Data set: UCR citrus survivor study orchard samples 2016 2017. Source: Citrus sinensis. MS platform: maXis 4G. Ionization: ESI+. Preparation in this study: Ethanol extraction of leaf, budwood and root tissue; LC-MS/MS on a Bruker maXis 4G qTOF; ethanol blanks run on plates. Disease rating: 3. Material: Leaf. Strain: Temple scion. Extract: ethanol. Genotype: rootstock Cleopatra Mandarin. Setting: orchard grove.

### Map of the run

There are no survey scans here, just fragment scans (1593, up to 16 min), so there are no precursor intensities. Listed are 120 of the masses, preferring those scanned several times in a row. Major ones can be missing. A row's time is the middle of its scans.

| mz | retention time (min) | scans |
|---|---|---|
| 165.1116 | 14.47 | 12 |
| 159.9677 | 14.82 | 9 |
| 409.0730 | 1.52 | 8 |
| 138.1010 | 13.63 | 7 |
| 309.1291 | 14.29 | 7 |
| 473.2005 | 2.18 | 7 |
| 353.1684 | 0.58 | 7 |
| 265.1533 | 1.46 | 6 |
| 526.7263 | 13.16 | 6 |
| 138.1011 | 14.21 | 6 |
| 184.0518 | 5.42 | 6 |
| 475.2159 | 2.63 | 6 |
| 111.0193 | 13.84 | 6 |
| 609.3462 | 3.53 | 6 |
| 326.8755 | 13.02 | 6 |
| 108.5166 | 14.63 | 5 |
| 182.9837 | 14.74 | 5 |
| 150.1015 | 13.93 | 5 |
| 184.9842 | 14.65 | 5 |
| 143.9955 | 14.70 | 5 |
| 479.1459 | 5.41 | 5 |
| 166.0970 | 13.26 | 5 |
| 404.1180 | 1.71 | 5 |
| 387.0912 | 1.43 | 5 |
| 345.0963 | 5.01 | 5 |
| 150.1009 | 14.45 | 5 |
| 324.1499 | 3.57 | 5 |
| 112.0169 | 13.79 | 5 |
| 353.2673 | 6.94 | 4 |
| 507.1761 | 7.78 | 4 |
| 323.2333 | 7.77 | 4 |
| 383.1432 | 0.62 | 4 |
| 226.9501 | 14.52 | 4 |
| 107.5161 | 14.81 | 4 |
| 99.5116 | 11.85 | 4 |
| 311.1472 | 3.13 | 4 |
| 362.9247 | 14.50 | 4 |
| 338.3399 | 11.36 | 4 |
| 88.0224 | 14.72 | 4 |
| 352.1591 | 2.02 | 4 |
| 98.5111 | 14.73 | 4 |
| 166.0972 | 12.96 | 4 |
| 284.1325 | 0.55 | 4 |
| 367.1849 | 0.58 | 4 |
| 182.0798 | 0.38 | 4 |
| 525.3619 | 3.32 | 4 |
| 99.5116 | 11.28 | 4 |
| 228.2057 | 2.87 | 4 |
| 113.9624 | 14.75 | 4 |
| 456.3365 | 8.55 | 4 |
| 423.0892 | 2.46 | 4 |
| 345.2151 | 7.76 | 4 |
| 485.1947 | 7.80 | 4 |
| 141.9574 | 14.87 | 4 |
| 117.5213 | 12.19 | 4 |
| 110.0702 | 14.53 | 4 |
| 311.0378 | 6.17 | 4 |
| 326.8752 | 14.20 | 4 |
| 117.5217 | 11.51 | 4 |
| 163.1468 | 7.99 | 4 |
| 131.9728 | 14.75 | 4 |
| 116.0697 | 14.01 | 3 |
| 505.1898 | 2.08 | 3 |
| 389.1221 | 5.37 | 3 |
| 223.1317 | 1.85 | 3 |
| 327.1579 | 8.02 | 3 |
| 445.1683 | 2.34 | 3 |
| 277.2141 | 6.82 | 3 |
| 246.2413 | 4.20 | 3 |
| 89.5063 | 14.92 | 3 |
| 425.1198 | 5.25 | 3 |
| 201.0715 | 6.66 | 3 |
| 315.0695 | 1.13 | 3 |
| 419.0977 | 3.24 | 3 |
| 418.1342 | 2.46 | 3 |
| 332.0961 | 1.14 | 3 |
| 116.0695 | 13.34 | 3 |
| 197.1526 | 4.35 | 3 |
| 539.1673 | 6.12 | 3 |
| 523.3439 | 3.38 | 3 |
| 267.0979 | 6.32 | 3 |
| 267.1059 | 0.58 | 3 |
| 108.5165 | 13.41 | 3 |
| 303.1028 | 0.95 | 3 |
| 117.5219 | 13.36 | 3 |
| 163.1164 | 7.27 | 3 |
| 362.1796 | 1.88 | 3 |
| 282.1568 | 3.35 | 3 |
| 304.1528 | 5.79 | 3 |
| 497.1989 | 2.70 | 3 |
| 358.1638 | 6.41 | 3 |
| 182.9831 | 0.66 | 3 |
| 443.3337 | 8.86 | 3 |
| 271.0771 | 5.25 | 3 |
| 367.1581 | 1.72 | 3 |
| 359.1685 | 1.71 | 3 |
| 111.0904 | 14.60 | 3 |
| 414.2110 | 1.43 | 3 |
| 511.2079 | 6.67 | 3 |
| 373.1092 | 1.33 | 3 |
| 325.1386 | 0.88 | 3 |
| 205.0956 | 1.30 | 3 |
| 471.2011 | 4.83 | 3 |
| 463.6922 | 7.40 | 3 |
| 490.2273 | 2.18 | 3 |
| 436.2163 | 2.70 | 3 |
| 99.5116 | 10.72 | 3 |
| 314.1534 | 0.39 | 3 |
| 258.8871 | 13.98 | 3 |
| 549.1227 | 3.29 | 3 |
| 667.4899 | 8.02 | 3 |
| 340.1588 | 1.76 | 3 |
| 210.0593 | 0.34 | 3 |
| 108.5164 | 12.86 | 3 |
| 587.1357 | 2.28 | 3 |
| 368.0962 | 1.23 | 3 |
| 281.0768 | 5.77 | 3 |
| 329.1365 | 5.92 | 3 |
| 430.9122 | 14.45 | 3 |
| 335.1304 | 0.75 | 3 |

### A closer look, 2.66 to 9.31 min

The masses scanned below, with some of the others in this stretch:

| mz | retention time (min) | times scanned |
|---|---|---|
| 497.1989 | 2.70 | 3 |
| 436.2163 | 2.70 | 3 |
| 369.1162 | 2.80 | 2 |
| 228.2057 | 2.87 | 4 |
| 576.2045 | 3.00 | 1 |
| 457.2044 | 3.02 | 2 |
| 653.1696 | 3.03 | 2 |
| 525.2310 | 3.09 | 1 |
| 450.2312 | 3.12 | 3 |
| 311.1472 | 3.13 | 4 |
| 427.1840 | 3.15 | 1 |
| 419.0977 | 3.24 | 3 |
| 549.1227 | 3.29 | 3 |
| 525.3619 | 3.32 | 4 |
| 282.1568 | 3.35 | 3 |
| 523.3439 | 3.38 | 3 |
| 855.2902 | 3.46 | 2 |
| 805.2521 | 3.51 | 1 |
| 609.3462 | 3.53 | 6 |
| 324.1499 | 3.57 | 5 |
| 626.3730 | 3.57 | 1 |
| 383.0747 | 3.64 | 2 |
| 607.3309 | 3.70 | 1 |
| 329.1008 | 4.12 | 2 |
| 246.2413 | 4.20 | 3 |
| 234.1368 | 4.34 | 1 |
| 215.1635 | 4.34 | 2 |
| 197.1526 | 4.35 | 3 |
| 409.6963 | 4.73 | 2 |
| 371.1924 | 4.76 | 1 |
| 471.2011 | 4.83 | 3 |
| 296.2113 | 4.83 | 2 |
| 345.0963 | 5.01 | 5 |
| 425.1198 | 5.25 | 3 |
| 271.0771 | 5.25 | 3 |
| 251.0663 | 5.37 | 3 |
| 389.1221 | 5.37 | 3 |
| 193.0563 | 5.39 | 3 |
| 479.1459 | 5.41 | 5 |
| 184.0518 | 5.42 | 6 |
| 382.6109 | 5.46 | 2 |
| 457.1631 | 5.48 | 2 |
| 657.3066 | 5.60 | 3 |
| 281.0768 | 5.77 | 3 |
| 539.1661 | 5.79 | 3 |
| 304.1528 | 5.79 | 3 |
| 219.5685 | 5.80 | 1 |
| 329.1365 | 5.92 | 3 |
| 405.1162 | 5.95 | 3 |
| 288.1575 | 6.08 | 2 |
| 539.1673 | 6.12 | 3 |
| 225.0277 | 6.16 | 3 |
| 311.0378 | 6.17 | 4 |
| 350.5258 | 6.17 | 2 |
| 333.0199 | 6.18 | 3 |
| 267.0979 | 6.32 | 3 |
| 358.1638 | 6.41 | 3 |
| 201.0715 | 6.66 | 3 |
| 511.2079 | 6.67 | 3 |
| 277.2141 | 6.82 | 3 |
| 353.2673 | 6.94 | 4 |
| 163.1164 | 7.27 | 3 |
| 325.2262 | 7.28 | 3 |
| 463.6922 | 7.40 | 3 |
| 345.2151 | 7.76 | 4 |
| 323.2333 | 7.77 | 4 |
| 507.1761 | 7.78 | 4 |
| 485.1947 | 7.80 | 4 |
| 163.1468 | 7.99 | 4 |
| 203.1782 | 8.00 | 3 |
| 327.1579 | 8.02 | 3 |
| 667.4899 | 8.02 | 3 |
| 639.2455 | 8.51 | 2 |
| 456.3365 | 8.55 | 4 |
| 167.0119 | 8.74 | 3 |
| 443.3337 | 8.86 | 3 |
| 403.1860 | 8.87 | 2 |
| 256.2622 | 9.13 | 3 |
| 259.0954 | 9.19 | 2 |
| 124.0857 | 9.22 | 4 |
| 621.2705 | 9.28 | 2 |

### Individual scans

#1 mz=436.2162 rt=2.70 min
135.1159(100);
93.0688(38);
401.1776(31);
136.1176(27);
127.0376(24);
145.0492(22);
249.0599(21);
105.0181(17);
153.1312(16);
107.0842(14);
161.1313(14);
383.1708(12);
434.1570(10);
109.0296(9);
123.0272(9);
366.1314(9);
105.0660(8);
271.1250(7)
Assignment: C19H34NO10+; most likely C19H30O10 as [M+NH4]+. No structure assigned.
Peak assignments:
  m/z 401.1776 C19H29O9+ (H2O + NH3 lost)
  m/z 383.1708 C19H27O8+ (2 H2O + NH3 lost)
  m/z 249.0599 C9H13O8+ (C10H21NO2 lost)
  m/z 161.1313 C12H17+
  m/z 145.0492 C6H9O4+
  m/z 135.1159 C10H15+
  m/z 127.0376 C6H7O3+
  m/z 123.0272 C3H7O5+
  m/z 109.0296 C6H5O2+
  m/z 107.0842 C8H11+
  m/z 105.0181 C3H5O4+
  m/z 93.0688 C7H9+
Ranked candidates for C19H30O10 [M+NH4]+:
  CC(C)C1=CC(OC2OC(COC(=O)CC(=O)O)C(O)C(O)C2O)C(C)(O)CC1: 0.17
  CC(C)(O)C1CC=C(COC2OC(COC(=O)CC(=O)O)C(O)C(O)C2O)CC1 (in silico): 0.03
  not listed: 0.80

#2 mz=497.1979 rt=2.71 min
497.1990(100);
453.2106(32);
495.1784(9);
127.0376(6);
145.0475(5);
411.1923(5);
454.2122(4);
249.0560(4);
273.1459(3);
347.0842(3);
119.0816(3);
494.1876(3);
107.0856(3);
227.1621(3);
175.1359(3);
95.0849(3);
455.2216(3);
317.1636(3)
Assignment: C22H34NaO11+; most likely C22H34O11 as [M+Na]+. No structure assigned. A better scan would help confirm this.
Peak assignments:
  m/z 497.1990 precursor
  m/z 453.2106 C21H34NaO9+ (CO2 lost)
  m/z 145.0475 C4H10NaO4+
  m/z 107.0856 C8H11+
  m/z 95.0849 C7H11+

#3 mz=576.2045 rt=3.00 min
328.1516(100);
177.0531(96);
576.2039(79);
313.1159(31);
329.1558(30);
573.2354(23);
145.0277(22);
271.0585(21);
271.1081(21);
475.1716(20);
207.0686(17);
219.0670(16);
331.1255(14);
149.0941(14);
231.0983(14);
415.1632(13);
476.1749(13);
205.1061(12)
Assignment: C28H34NO12+; most likely C28H33NO12 as [M+H]+. No structure assigned. A better scan would help confirm this.
Peak assignments:
  m/z 576.2039 precursor
  m/z 476.1749 C20H30NO12+ (C8H4 lost)
  m/z 271.0585 C15H11O5+
  m/z 205.1061 C9H17O5+
  m/z 177.0531 C10H9O3+
  m/z 145.0277 C9H5O2+

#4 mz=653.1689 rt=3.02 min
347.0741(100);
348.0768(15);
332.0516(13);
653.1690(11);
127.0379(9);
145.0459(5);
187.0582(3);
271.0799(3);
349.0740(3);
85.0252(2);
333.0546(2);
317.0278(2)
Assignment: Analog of Spinacetin 3-gentiobioside (COc1cc(-c2oc3cc(O)c(OC)c(O)c3c(=O)c2OC2OC(COC3OC(CO)C(O)C(O)C3O)C(O)C(O)C2O)ccc1O); mass difference -18.0106, -H2O. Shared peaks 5, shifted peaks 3. Ion formula C29H33O17+. Reads as water lost: an anhydro form, or an in-source dehydration ion of the same compound. Treat the relationship as a lead only.
Peak assignments:
  m/z 653.1690 precursor
  m/z 347.0741 C17H15O8+
  m/z 317.0278 C15H9O8+
  m/z 127.0379 C6H7O3+

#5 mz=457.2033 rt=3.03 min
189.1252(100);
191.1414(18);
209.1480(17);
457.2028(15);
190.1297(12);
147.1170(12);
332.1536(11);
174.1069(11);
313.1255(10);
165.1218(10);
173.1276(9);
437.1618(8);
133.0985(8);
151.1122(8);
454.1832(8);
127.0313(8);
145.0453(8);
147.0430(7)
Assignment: Composition C22H33O10+; not identified further. A better scan would help confirm this. Much of the strong signal is not assigned to this ion.

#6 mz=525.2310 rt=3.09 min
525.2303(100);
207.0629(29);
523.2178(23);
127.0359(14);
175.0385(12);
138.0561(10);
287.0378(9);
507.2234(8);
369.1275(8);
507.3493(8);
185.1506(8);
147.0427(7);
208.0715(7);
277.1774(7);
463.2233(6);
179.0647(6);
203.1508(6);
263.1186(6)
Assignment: Best ion formula, uncertain: C24H38NaO11+. A better scan would help confirm this.

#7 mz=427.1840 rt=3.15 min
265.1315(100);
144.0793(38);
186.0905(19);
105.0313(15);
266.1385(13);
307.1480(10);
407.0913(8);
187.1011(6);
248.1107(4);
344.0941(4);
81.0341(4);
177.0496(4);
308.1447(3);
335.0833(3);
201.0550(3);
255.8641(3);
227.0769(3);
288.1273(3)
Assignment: C23H27N2O6+; most likely C23H26N2O6 as [M+H]+. No structure assigned.
Peak assignments:
  m/z 266.1385 C14H20NO4+ (C9H7NO2 lost)
  m/z 265.1315 C17H17N2O+ (C6H10O5 lost)
  m/z 248.1107 C10H18NO6+ (C13H9N lost)
  m/z 186.0905 C12H12NO+
  m/z 144.0793 C10H10N+
  m/z 81.0341 C5H5O+
Ranked candidates for C23H26N2O6 [M+H]+:
  O=C(NCCc1cn(C2OC(CO)C(O)C(O)C2O)c2ccccc12)c1ccccc1 (in silico): 0.23
  not listed: 0.77

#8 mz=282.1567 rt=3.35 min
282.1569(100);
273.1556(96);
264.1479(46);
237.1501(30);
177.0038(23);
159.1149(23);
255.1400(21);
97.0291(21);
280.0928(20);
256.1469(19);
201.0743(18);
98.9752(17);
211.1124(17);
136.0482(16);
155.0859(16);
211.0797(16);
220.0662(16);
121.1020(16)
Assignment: Low-mass fragments fit 155.0859 C12H11+, 121.1020 C9H13+.

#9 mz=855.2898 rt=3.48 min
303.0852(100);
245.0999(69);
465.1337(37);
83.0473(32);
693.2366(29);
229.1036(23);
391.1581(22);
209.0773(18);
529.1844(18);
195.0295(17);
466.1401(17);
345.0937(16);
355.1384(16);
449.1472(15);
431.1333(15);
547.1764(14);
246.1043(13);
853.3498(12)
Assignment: C39H51O21+; most likely C39H50O21 as [M+H]+. No structure assigned.
Peak assignments:
  m/z 693.2366 C33H41O16+ (C6H10O5 lost)
  m/z 547.1764 C27H31O12+
  m/z 465.1337 C29H21O6+
  m/z 431.1333 C22H23O9+
  m/z 391.1581 C17H27O10+
  m/z 355.1384 C17H23O8+
  m/z 345.0937 C18H17O7+
  m/z 303.0852 C16H15O6+
  m/z 245.0999 C11H17O6+
  m/z 195.0295 C9H7O5+

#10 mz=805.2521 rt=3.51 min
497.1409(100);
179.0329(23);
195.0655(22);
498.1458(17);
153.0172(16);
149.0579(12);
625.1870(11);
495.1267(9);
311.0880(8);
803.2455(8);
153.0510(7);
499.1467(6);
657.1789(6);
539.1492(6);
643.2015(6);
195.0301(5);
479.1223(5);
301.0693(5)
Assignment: Best ion formula, uncertain: C38H45O19+.
Peak assignments:
  m/z 657.1789 C32H33O15+ (C6H12O4 lost)
  m/z 643.2015 C32H35O14+ (C6H10O5 lost)
  m/z 625.1870 C32H33O13+ (C6H12O6 lost)
  m/z 497.1409 C26H25O10+
  m/z 495.1267 C26H23O10+
  m/z 479.1223 C15H27O17+
  m/z 301.0693 C16H13O6+
  m/z 195.0655 C10H11O4+
  m/z 195.0301 C9H7O5+
  m/z 179.0329 C9H7O4+
  m/z 153.0172 C7H5O4+

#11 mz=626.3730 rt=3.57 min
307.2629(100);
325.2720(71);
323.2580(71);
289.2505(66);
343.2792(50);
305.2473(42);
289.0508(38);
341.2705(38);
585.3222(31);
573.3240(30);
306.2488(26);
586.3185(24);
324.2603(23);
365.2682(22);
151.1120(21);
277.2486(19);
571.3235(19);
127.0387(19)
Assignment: Unassigned.

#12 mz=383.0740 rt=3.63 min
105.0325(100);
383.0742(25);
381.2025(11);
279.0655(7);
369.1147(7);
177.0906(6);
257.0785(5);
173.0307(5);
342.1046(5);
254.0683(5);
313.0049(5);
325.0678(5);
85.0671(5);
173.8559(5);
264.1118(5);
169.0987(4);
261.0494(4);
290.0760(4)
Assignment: Best ion formula, uncertain: C18H16NaO8+.
Peak assignments:
  m/z 383.0742 precursor
  m/z 279.0655 C17H11O4+
  m/z 177.0906 C11H13O2+
  m/z 105.0325 C7H5O+

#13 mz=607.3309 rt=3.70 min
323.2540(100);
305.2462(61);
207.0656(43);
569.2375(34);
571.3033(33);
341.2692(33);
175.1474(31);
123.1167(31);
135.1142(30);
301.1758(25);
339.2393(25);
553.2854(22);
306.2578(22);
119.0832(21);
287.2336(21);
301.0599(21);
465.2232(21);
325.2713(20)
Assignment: Low-mass fragments fit 123.1167 C9H15+.

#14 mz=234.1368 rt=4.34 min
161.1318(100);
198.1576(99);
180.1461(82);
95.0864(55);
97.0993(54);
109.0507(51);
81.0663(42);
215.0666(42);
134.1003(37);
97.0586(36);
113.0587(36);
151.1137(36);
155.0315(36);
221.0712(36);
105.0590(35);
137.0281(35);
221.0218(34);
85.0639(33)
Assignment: Low-mass fragments fit 95.0864 C7H11+.

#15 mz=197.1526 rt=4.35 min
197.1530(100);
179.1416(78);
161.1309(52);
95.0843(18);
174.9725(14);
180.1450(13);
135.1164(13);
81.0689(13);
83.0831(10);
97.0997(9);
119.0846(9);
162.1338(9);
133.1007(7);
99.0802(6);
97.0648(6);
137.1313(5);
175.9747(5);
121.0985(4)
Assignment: Composition C12H21O2+; not identified further.
Peak assignments:
  m/z 197.1530 precursor
  m/z 179.1416 C12H19O+ (H2O lost)
  m/z 161.1309 C12H17+ (2 H2O lost)
  m/z 137.1313 C10H17+ (C2H4O2 lost)
  m/z 135.1164 C10H15+ (C2H6O2 lost)
  m/z 133.1007 C10H13+
  m/z 119.0846 C9H11+
  m/z 99.0802 C6H11O+ (C6H10O lost)
  m/z 97.0997 C7H13+ (C5H8O2 lost)
  m/z 97.0648 C6H9O+ (C6H12O lost)
  m/z 95.0843 C7H11+ (C5H10O2 lost)
  m/z 81.0689 C6H9+ (C6H12O2 lost)

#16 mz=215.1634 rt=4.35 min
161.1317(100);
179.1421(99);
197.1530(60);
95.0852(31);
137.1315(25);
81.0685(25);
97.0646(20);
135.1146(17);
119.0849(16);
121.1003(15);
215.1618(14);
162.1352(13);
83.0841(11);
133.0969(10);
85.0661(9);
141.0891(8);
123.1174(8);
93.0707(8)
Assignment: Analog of 3-hydroxylauric acid (CCCCCCCCCC(O)CC(=O)O); mass difference -2.0157, -H2. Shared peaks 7, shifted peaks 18. That gives C12H22O3 ([M+H]+). Reads as two fewer hydrogens (one more ring or double bond). The link is tentative.
Peak assignments:
  m/z 215.1618 precursor
  m/z 197.1530 C12H21O2+ (H2O lost)
  m/z 179.1421 C12H19O+ (2 H2O lost)
  m/z 161.1317 C12H17+ (3 H2O lost)
  m/z 137.1315 C10H17+ (C2H6O3 lost)
  m/z 123.1174 C9H15+ (C3H8O3 lost)
  m/z 121.1003 C9H13+
  m/z 119.0849 C9H11+
  m/z 97.0646 C6H9O+ (C6H14O2 lost)
  m/z 95.0852 C7H11+ (C5H12O3 lost)
  m/z 93.0707 C7H9+
  m/z 85.0661 C5H9O+ (C7H14O2 lost)
  m/z 83.0841 C6H11+ (C6H12O3 lost)
  m/z 81.0685 C6H9+ (C6H14O3 lost)

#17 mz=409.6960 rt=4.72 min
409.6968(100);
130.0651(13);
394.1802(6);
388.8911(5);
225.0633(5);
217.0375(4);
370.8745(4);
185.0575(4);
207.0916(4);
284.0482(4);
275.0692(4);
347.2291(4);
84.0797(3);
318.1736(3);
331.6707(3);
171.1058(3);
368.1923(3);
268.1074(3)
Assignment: Low-mass fragments fit 130.0651 C9H8N+, 84.0797 C5H10N+. Possible markers: 130.0651 (indole methylene), 84.0797 (lysine or pipecolate immonium).

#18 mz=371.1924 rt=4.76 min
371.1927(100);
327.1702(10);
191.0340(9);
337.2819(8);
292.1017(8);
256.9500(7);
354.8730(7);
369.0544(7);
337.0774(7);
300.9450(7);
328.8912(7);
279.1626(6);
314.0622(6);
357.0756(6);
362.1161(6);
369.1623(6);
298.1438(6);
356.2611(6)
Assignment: Composition C19H28N2NaO4+; not identified further. This ion alone may not settle the call.

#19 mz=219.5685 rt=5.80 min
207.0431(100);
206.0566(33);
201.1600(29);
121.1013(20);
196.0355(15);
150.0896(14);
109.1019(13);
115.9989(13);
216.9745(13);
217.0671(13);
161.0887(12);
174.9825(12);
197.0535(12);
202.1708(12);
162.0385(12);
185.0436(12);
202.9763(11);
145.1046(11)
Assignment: No confident match or formula.

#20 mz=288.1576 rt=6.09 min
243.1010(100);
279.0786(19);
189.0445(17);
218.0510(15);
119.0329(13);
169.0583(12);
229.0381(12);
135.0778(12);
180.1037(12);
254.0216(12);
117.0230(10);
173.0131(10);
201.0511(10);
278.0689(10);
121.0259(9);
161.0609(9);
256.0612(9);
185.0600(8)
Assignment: Best ion formula, uncertain: C17H22NO3+. A better scan would help confirm this.

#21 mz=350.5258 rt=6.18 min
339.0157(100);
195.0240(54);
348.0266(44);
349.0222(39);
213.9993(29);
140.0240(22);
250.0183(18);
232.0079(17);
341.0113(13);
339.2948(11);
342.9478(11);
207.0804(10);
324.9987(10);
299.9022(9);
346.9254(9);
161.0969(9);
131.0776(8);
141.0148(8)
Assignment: Unassigned.

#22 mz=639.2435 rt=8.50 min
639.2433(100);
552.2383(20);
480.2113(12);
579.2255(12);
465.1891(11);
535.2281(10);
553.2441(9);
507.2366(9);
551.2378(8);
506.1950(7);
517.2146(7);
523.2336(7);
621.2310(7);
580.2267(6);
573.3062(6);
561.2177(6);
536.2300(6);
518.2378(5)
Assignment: C35H35N4O8+; most likely C35H34N4O8 as [M+H]+. No structure assigned. A better scan would help confirm this.
Peak assignments:
  m/z 639.2433 precursor
  m/z 621.2310 C35H33N4O7+ (H2O lost)
  m/z 579.2255 C33H31N4O6+ (C2H4O2 lost)
  m/z 561.2177 C31H33N2O8+ (C4H2N2 lost)
  m/z 552.2383 C34H34NO6+ (CHN3O2 lost)
  m/z 517.2146 C33H29N2O4+ (C2H6N2O4 lost)
  m/z 480.2113 C26H30N3O6+ (C9H5NO2 lost)

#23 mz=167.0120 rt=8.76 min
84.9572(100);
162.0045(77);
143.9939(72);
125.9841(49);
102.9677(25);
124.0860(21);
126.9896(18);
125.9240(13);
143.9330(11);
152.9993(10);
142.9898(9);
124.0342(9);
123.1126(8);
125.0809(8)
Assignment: Likely calcium adduct ion: CaC5H7N2O2+. A better scan would help confirm this.

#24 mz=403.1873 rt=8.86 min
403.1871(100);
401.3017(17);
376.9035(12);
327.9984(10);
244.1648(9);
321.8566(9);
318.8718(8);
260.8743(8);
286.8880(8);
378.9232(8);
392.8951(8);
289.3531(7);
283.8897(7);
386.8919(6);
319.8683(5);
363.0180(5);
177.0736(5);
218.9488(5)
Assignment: Best ion formula, uncertain: C24H28NaO4+. This ion alone may not settle the call.

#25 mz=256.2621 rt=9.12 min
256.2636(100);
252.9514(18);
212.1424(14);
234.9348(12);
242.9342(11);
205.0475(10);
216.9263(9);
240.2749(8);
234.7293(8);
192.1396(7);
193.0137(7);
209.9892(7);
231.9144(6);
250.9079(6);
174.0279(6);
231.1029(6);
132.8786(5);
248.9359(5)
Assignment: Best ion formula, uncertain: C16H34NO+. A better scan would help confirm this.

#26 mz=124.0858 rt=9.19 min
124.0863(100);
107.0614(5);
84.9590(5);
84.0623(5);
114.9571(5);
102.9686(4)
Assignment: Best ion formula, uncertain: C6H10N3+. A better scan would help confirm this.

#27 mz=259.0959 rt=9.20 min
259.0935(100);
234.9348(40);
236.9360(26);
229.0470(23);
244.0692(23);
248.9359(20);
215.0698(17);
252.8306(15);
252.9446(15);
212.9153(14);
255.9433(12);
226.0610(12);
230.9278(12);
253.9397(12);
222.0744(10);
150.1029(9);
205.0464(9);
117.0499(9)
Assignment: Best ion formula, uncertain: C15H15O4+. Much of the strong signal is not assigned to this ion.

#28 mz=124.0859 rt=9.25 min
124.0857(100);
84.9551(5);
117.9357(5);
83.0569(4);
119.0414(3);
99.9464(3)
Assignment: Best ion formula, uncertain: C6H10N3+. A better scan would help confirm this.

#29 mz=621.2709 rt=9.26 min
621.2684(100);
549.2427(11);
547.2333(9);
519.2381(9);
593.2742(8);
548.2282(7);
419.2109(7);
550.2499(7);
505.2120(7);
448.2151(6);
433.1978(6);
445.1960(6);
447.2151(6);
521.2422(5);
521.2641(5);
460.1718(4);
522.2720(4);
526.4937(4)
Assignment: Mass differences fit CO to 593.2742.

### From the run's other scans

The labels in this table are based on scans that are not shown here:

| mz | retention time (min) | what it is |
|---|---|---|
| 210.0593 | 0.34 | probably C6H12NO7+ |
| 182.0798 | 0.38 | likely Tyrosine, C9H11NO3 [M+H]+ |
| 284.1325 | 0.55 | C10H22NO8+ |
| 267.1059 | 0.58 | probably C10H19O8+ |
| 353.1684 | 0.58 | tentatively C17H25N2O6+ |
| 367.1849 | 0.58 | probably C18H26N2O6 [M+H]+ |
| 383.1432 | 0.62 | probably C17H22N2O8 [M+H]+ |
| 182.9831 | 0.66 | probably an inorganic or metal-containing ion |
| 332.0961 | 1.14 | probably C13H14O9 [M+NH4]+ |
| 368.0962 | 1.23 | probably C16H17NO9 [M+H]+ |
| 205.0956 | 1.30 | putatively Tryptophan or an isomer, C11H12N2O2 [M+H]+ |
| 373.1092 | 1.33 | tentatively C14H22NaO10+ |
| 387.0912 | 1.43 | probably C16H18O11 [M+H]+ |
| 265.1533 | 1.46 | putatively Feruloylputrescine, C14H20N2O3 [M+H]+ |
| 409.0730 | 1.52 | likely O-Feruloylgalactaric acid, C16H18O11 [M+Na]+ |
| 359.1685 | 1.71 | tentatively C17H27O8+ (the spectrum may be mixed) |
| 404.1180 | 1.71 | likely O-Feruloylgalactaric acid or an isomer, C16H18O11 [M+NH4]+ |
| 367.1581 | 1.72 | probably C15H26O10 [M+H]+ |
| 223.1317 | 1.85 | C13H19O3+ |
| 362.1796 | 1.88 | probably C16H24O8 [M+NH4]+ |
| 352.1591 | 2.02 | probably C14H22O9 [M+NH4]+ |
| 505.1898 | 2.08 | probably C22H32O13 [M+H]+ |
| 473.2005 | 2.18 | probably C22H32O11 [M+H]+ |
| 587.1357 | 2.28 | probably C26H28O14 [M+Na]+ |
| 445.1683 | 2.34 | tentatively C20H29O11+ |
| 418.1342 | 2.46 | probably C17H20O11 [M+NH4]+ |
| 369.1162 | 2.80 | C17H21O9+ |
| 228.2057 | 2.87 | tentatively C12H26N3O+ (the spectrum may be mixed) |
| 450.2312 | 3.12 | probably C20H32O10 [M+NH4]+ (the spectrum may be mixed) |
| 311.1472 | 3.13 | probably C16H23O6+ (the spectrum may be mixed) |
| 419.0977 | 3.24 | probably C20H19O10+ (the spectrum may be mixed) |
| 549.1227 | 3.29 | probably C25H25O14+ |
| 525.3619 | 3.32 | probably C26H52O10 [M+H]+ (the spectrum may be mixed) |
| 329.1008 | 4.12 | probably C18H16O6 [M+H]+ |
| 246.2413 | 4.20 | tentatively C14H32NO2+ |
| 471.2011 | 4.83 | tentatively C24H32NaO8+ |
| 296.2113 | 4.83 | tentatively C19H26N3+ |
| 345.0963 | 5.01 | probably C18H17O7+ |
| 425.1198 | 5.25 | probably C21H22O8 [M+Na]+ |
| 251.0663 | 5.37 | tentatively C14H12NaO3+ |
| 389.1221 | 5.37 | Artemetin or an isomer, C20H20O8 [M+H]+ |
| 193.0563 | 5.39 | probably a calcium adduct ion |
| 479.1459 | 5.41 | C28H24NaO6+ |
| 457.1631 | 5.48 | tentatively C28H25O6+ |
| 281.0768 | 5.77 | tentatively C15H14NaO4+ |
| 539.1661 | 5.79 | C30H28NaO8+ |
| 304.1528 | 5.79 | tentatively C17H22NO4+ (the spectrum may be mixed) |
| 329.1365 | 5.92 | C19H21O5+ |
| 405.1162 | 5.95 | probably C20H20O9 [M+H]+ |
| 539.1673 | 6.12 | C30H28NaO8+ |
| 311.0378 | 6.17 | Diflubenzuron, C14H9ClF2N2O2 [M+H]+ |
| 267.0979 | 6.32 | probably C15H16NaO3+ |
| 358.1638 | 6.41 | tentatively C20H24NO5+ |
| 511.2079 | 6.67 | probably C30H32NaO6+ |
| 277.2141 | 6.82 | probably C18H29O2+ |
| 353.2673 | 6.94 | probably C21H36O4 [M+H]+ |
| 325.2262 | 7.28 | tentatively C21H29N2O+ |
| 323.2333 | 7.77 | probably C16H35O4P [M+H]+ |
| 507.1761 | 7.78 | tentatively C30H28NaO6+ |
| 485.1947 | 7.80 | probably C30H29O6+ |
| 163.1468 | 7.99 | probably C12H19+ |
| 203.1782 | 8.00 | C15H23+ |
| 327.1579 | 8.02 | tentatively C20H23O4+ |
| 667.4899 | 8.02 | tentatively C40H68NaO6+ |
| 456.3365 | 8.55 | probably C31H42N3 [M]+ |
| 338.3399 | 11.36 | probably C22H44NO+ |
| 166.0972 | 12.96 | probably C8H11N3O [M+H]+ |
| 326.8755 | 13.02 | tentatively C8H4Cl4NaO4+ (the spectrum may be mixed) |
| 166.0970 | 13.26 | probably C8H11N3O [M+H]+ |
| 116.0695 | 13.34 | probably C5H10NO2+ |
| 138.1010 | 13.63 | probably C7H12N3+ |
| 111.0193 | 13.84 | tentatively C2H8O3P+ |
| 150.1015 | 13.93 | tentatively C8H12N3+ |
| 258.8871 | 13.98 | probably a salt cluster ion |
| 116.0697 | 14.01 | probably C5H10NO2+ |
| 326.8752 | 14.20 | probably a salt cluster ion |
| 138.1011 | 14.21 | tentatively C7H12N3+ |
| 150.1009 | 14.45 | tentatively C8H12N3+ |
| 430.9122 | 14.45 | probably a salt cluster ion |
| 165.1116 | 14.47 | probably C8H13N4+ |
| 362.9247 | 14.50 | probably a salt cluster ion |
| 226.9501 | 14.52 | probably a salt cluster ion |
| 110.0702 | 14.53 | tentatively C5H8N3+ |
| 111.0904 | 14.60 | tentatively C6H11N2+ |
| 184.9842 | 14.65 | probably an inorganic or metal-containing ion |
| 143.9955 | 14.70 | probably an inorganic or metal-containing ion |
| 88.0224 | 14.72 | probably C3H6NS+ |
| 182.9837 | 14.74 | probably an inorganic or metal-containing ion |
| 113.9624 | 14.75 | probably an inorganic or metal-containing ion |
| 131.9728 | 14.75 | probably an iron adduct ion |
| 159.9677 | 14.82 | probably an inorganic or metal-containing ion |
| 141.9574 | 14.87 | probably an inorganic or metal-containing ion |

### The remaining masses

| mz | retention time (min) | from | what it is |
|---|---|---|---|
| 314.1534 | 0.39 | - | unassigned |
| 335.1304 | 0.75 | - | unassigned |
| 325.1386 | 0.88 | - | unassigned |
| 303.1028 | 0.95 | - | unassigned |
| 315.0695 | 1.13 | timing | probably [M+H]+ of the molecule that gives 332.0961 (C13H14O9) |
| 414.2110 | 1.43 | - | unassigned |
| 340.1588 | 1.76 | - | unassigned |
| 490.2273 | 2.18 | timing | probably [M+NH4]+ of the molecule that gives 473.2005 (C22H32O11) |
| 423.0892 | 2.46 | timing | probably [M+Na]+ of the molecule that gives 418.1342 (C17H20O11) |
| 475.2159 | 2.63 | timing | probably [M+H]+ of the molecule that gives 497.1989 (C22H34O11) |
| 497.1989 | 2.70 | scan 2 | probably C22H34O11 [M+Na]+ |
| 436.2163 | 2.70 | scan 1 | probably C19H30O10 [M+NH4]+ |
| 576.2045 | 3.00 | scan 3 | probably C28H33NO12 [M+H]+ |
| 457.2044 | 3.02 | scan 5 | probably C22H33O10+ (the spectrum may be mixed) |
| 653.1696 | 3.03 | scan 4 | C29H33O17+ |
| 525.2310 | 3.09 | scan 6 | tentatively C24H38NaO11+ |
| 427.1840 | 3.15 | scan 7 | probably C23H26N2O6 [M+H]+ |
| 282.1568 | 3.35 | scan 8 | unassigned |
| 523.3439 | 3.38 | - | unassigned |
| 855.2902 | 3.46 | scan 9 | probably C39H50O21 [M+H]+ |
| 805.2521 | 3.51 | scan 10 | tentatively C38H45O19+ |
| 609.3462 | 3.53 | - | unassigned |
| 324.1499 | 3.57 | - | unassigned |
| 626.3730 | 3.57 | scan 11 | unassigned |
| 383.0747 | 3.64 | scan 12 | tentatively C18H16NaO8+ |
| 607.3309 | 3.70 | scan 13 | unassigned |
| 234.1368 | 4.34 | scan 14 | unassigned |
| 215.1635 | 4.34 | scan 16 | probably C12H22O3 [M+H]+ |
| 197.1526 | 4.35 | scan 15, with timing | probably [M+H-H2O]+ of the molecule that gives 215.1635 (C12H22O3) |
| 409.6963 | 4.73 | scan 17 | unassigned |
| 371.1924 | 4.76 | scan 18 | probably C19H28N2NaO4+ |
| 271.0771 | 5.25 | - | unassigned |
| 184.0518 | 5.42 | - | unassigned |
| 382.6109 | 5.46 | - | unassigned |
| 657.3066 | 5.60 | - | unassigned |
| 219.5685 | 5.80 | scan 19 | unassigned |
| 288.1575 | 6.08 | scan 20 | tentatively C17H22NO3+ |
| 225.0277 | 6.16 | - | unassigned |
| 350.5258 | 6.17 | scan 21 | unassigned |
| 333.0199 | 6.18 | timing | probably [M+Na]+ of the molecule that gives 311.0378 (Diflubenzuron) |
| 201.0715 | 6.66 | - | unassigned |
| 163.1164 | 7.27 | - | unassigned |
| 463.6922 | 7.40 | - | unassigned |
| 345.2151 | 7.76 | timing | probably [M+Na]+ of the molecule that gives 323.2333 (C16H35O4P) |
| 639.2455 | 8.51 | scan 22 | probably C35H34N4O8 [M+H]+ |
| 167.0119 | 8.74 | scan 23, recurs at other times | probably a calcium adduct ion (perhaps background, or a peak's tail) |
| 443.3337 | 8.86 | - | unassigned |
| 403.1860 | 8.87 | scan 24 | tentatively C24H28NaO4+ |
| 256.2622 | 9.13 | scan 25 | tentatively C16H34NO+ |
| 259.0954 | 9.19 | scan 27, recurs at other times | tentatively C15H15O4+ (the spectrum may be mixed) (perhaps background, or a peak's tail) |
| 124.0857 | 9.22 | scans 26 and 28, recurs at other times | tentatively C6H10N3+ (perhaps background, or a peak's tail) |
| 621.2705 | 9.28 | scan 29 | unassigned |
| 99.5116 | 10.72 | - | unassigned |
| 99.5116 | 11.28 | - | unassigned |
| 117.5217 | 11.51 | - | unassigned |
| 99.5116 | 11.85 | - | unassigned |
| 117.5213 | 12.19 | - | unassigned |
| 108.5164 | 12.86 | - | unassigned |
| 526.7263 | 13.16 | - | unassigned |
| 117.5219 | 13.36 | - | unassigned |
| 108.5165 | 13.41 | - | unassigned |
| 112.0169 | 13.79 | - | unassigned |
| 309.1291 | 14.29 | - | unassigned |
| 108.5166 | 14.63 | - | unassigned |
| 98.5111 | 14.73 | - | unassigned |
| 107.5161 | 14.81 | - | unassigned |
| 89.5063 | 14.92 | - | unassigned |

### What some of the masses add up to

- At 1.14 min, 2 masses probably come from one molecule, C13H14O9: 332.0961 [M+NH4]+ and 315.0695 [M+H]+.
- At 2.18 min, 2 masses probably come from one molecule, C22H32O11: 473.2005 [M+H]+ and 490.2273 [M+NH4]+.
- At 2.46 min, 2 masses probably come from one molecule, C17H20O11: 418.1342 [M+NH4]+ and 423.0892 [M+Na]+.
- At 2.70 min, 2 masses probably come from one molecule, C22H34O11: 497.1989 [M+Na]+ and 475.2159 [M+H]+.
- At 4.34 min, 2 masses probably come from one molecule, C12H22O3: 215.1635 [M+H]+ and 197.1526 [M+H-H2O]+.
- At 6.17 min, 2 masses probably come from one molecule, Diflubenzuron (C14H9ClF2N2O2): 311.0378 [M+H]+ and 333.0199 [M+Na]+.
- At 7.77 min, 2 masses probably come from one molecule, C16H35O4P: 323.2333 [M+H]+ and 345.2151 [M+Na]+.